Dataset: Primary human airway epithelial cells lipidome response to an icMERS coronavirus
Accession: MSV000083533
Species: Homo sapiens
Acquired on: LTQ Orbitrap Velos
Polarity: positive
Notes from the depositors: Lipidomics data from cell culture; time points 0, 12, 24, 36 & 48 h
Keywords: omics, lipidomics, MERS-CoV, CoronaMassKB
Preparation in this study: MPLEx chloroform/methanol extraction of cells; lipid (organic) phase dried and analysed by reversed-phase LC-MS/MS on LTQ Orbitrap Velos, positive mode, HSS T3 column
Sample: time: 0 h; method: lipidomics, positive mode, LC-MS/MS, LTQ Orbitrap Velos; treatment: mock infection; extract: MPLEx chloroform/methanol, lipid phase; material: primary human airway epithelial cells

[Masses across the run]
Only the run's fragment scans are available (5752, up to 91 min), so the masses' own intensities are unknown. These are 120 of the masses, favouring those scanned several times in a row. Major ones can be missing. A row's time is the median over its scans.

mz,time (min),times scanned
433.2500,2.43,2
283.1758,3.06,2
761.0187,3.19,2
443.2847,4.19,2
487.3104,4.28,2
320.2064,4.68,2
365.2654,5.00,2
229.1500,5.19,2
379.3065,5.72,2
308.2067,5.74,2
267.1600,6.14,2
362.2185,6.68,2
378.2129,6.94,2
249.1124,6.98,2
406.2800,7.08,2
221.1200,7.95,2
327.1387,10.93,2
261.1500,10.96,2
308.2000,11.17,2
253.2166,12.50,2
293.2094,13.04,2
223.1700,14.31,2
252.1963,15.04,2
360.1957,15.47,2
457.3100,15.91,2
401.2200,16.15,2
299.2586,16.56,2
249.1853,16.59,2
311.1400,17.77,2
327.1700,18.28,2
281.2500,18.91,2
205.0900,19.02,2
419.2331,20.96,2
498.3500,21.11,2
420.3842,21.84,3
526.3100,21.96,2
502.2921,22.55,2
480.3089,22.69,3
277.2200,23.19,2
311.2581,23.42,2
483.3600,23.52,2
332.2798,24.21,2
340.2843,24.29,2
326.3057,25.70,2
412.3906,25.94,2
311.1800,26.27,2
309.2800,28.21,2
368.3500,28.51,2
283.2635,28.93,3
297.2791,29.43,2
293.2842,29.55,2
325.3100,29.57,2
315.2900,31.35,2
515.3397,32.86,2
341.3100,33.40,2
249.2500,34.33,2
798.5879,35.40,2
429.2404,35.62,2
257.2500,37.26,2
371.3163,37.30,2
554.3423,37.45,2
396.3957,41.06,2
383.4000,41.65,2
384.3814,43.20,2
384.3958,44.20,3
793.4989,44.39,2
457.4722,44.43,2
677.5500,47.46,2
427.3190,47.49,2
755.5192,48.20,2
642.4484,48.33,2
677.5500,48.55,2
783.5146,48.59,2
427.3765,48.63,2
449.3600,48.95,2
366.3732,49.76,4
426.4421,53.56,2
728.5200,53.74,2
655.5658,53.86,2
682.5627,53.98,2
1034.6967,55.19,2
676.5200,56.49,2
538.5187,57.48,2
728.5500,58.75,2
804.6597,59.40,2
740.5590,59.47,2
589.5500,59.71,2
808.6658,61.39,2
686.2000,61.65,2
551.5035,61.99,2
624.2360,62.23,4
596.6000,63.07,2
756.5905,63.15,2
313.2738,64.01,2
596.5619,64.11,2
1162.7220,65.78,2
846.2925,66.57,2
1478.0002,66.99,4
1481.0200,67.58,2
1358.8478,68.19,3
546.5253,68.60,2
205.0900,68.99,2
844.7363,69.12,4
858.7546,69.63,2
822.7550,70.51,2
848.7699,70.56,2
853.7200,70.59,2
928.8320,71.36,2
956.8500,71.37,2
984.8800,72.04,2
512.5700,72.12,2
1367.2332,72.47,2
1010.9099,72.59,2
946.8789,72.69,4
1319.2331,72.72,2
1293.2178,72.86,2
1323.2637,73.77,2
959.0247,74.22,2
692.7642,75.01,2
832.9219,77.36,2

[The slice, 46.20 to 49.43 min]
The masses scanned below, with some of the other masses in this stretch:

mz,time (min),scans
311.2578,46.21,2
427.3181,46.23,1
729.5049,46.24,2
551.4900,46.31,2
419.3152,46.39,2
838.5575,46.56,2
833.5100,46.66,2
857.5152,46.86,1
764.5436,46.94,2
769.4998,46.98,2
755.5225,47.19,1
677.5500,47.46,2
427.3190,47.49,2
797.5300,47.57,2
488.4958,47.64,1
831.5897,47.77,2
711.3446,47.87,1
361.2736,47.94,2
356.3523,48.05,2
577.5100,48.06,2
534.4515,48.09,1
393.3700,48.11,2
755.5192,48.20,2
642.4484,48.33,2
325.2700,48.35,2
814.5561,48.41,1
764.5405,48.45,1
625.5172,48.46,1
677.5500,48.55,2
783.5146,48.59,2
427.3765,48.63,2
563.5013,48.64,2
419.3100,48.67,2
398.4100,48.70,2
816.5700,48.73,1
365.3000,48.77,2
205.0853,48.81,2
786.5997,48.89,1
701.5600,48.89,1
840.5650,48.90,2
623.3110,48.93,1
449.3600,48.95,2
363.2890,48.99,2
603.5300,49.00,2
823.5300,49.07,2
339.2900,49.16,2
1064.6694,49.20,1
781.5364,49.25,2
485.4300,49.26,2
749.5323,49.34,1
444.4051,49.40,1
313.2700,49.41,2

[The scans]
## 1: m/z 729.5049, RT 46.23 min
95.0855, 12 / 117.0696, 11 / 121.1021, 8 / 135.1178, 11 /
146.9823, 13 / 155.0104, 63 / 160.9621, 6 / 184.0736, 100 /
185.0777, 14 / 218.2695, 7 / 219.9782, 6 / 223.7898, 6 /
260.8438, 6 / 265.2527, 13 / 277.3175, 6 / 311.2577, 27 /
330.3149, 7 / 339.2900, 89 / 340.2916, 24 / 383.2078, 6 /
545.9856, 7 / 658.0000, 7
Fragments with one fitting formula: 135.1178 C10H15+, 121.1021 C9H13+, 117.0696 C9H9+, 95.0855 C7H11+.

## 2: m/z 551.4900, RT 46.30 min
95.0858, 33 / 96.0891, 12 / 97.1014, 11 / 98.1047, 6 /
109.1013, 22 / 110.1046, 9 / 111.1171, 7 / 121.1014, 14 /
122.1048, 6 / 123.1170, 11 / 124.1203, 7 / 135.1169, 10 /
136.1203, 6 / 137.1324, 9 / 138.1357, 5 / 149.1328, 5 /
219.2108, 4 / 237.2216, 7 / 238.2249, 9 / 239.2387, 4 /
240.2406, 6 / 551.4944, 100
Fragments with one fitting formula: 123.1170 C9H15+, 121.1014 C9H13+, 109.1013 C8H13+, 97.1014 C7H13+, 95.0858 C7H11+.

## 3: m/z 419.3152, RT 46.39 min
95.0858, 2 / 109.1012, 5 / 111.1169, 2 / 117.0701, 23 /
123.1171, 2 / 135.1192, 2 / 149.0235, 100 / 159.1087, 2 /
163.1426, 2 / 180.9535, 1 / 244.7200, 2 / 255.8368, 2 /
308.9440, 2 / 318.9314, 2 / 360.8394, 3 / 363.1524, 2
Assigned ions: 149.0235 C8H5O3+, 117.0701 C9H9+. [M+H]+ of C26H42O4; a weak lead is Diisononyl phthalate, CC(C)CCCCCCOC(=O)c1ccccc1C(=O)OCCCCCCC(C)C or something close to it. Confidence 0.59. Likely class: Benzene and substituted derivatives.

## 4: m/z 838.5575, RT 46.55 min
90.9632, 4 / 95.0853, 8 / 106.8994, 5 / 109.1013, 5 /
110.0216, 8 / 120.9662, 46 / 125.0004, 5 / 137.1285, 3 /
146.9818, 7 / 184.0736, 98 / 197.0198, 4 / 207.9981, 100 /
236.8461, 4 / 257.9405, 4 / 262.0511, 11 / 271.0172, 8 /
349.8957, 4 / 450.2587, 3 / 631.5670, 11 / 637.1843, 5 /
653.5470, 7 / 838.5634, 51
Tentatively the lipid PS 40:5 (C46H80NO10P, [M+H]+). This scan alone may not settle the call. Confidence 0.60.

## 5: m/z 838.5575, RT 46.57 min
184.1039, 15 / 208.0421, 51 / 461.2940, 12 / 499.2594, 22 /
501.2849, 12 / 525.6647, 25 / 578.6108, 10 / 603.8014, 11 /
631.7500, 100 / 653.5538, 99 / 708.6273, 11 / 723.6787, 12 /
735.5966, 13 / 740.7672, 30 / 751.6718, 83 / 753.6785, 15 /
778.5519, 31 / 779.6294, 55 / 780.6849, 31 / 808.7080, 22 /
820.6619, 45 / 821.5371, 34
Fragments: 821.5371 C46H78O10P+, 653.5538 C43H73O4+. Lipid: PS 40:5 (C46H80NO10P, [M+H]+).

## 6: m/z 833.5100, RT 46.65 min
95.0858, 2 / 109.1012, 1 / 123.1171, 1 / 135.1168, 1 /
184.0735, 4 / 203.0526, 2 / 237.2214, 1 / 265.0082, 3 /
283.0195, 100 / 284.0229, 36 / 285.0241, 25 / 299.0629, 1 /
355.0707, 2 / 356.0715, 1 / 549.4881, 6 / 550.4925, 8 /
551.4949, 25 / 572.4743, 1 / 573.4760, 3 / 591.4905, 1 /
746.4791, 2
Best ion formula, uncertain: C41H79NaO13P+. Confidence 0.54. Likely class: Glycerophospholipids.

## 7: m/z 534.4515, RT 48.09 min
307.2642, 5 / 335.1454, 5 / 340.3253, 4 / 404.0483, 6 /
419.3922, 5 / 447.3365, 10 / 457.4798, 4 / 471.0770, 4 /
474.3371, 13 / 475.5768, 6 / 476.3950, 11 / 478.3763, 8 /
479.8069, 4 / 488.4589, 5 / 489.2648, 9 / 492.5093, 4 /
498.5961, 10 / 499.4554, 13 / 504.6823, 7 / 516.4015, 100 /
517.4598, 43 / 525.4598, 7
Best ion formula, uncertain: C33H60NO4+.

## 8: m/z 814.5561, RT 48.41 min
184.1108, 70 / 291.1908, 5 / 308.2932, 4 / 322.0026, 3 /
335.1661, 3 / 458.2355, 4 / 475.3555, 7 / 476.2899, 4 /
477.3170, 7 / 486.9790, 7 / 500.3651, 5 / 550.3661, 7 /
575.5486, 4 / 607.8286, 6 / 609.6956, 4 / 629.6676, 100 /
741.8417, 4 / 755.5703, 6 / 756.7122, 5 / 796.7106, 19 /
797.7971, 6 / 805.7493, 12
Assigned product ions: 550.3661 C29H54NNaO5P+, 477.3170 C26H46NaO6+. Best ion formula, uncertain: C42H82NNaO10P+. Some main peaks are unassigned, so the spectrum may be mixed.

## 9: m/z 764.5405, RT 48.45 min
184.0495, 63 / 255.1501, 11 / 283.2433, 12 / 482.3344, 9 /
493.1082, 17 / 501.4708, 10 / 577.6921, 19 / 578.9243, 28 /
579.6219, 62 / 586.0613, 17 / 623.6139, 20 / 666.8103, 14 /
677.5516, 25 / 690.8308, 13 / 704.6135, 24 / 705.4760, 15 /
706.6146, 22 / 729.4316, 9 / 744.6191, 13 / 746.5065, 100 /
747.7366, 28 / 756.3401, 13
Best ion formula, uncertain: C40H79NO10P+. This scan alone may not settle the call.

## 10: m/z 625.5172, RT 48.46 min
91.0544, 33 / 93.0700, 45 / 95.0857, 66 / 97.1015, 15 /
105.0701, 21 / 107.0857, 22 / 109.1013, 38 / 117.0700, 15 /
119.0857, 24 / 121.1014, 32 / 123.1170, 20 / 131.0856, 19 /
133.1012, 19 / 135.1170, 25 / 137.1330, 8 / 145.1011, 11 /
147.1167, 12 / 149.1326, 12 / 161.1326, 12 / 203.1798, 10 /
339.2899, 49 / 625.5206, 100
Assigned ions: 339.2899 C21H39O3+, 95.0857 C7H11+, 93.0700 C7H9+. Ion C41H69O4+, likely [M+H-H2O]+ of C41H70O5; structure open. Confidence 0.97. Likely class: Glycerolipids.

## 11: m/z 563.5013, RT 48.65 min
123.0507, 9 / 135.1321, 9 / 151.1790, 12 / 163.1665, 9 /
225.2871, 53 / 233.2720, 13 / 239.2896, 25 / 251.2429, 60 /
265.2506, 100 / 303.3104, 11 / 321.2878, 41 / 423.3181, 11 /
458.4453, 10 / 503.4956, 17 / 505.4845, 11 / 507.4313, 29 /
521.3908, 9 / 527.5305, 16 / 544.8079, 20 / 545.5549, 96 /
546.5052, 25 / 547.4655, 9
Ion formula C36H67O4+; adduct and structure open. This scan alone may not settle the call.

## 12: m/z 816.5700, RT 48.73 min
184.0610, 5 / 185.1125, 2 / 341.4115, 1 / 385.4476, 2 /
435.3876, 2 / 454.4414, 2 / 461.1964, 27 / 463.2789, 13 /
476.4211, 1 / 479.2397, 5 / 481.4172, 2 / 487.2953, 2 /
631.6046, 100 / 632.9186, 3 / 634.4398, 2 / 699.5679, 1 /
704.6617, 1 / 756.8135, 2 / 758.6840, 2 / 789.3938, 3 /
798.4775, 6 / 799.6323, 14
Best ion formula, uncertain: C44H83NO10P+. This scan alone may not settle the call. Confidence 0.71.

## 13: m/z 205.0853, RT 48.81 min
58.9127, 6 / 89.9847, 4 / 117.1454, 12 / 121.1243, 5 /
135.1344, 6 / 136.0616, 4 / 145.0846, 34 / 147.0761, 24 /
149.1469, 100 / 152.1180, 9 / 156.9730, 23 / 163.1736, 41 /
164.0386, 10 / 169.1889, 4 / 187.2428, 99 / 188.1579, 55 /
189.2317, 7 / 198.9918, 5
Unassigned.

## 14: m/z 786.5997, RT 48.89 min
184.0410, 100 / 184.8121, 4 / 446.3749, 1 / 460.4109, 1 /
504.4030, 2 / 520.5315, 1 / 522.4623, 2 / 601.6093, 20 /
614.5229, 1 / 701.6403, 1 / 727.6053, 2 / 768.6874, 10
Best ion formula, uncertain: C44H85NO8P+. This scan alone may not settle the call.

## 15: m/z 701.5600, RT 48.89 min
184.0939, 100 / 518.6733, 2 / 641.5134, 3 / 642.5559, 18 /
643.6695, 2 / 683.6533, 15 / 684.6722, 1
Best ion formula, uncertain: C39H78N2O6P+. This scan alone may not settle the call.

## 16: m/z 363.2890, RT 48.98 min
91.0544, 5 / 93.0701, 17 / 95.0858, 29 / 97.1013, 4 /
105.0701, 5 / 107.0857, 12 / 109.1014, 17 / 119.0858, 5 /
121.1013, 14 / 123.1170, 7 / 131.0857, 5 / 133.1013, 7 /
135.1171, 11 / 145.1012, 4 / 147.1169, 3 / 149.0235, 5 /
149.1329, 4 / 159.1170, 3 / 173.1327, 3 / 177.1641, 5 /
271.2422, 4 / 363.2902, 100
Fragment formulas: 95.0858 C7H11+, 93.0701 C7H9+. Lipid MG 20:3 (C23H40O4, [M+H-H2O]+); chains and positions are not fixed. Confidence 0.93.

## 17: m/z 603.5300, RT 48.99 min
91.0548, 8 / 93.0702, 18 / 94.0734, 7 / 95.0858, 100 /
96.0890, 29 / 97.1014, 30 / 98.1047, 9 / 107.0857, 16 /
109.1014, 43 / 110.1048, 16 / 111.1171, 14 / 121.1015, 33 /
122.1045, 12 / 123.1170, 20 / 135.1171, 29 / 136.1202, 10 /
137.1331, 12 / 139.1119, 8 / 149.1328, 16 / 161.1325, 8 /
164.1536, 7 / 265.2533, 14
Fragments with one fitting formula: 135.1171 C10H15+, 121.1015 C9H13+, 109.1014 C8H13+, 97.1014 C7H13+, 95.0858 C7H11+. Candidate ion formulas, none certain: C34H71N2O6+ 0.16.

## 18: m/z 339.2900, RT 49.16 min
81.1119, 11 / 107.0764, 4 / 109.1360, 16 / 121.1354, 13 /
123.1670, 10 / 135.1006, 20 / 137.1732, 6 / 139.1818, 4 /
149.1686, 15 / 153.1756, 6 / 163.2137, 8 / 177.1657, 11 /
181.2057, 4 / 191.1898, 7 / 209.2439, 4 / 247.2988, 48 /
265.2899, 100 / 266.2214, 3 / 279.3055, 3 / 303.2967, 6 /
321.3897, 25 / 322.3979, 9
Precursor loses C2H2O3 to 265.2899. Best ion formula, uncertain: C21H39O3+.

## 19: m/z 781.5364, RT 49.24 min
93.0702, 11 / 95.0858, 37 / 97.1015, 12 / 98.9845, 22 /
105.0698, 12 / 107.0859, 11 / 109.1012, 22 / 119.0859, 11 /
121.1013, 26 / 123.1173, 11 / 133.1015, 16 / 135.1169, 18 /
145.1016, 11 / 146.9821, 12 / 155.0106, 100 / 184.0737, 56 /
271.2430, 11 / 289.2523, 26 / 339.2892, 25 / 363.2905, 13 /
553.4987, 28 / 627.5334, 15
Fragments with one fitting formula: 135.1169 C10H15+, 133.1015 C10H13+, 121.1013 C9H13+, 109.1012 C8H13+, 95.0858 C7H11+.

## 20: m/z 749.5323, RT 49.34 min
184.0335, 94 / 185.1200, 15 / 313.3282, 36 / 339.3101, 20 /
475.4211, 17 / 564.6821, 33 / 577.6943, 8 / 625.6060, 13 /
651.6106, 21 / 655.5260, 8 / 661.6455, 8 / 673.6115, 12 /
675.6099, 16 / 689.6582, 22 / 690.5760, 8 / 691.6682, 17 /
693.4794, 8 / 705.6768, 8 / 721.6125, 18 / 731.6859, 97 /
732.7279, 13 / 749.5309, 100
Best ion formula, uncertain: C40H78O10P+. Another ion of the same compound would help confirm this. Some main peaks are unassigned, so the spectrum may be mixed.

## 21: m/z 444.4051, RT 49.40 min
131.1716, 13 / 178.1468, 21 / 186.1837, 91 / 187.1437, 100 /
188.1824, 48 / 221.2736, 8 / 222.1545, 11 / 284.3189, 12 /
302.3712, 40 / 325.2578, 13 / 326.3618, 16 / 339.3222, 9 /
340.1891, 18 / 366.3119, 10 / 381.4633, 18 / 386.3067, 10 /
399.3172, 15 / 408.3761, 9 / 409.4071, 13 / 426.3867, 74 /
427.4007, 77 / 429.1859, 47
Best ion formula, uncertain: C26H54NO4+. Some main peaks are unassigned, so the spectrum may be mixed.

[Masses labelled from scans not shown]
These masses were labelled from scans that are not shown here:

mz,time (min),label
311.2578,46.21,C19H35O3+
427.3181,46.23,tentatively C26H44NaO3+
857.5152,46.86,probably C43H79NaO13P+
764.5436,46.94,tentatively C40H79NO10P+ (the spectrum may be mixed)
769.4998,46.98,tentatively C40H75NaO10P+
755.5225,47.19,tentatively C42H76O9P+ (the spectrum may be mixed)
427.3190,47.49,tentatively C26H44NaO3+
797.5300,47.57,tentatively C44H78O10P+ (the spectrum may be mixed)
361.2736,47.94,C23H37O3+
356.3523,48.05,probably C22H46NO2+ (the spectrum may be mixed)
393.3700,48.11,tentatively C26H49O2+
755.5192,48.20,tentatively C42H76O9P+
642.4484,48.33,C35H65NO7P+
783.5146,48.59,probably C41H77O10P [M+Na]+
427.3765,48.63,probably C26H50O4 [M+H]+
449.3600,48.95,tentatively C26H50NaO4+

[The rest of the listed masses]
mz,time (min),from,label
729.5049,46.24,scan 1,unassigned
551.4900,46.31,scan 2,unassigned
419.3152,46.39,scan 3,"tentatively Diisononyl phthalate or an isomer, C26H42O4 [M+H]+, usually a lab contaminant"
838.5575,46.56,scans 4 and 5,"PS 40:5, C46H80NO10P [M+H]+"
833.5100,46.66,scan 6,tentatively C41H79NaO13P+
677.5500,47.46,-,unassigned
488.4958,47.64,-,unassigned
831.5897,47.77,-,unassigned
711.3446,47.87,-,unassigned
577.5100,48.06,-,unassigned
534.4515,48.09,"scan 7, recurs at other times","tentatively C33H60NO4+ (perhaps background, or a peak's tail)"
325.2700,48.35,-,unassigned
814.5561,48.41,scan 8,tentatively C42H82NNaO10P+ (the spectrum may be mixed)
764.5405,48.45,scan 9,tentatively C40H79NO10P+
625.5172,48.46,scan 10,probably C41H70O5 [M+H-H2O]+
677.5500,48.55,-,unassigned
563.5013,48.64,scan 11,probably C36H67O4+
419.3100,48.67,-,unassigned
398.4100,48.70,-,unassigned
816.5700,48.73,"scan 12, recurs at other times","tentatively C44H83NO10P+ (perhaps background, or a peak's tail)"
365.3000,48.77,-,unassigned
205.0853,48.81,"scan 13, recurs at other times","unassigned (perhaps background, or a peak's tail)"
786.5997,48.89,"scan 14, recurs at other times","tentatively C44H85NO8P+ (perhaps background, or a peak's tail)"
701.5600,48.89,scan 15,tentatively C39H78N2O6P+
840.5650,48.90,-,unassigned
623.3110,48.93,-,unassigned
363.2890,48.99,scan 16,"MG 20:3, C23H40O4 [M+H-H2O]+"
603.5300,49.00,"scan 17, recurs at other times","unassigned (perhaps background, or a peak's tail)"
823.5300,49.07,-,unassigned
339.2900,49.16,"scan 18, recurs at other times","tentatively C21H39O3+ (perhaps background, or a peak's tail)"
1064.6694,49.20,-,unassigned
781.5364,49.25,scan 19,unassigned
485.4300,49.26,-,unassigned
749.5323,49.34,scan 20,tentatively C40H78O10P+ (the spectrum may be mixed)
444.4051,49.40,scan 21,tentatively C26H54NO4+ (the spectrum may be mixed)
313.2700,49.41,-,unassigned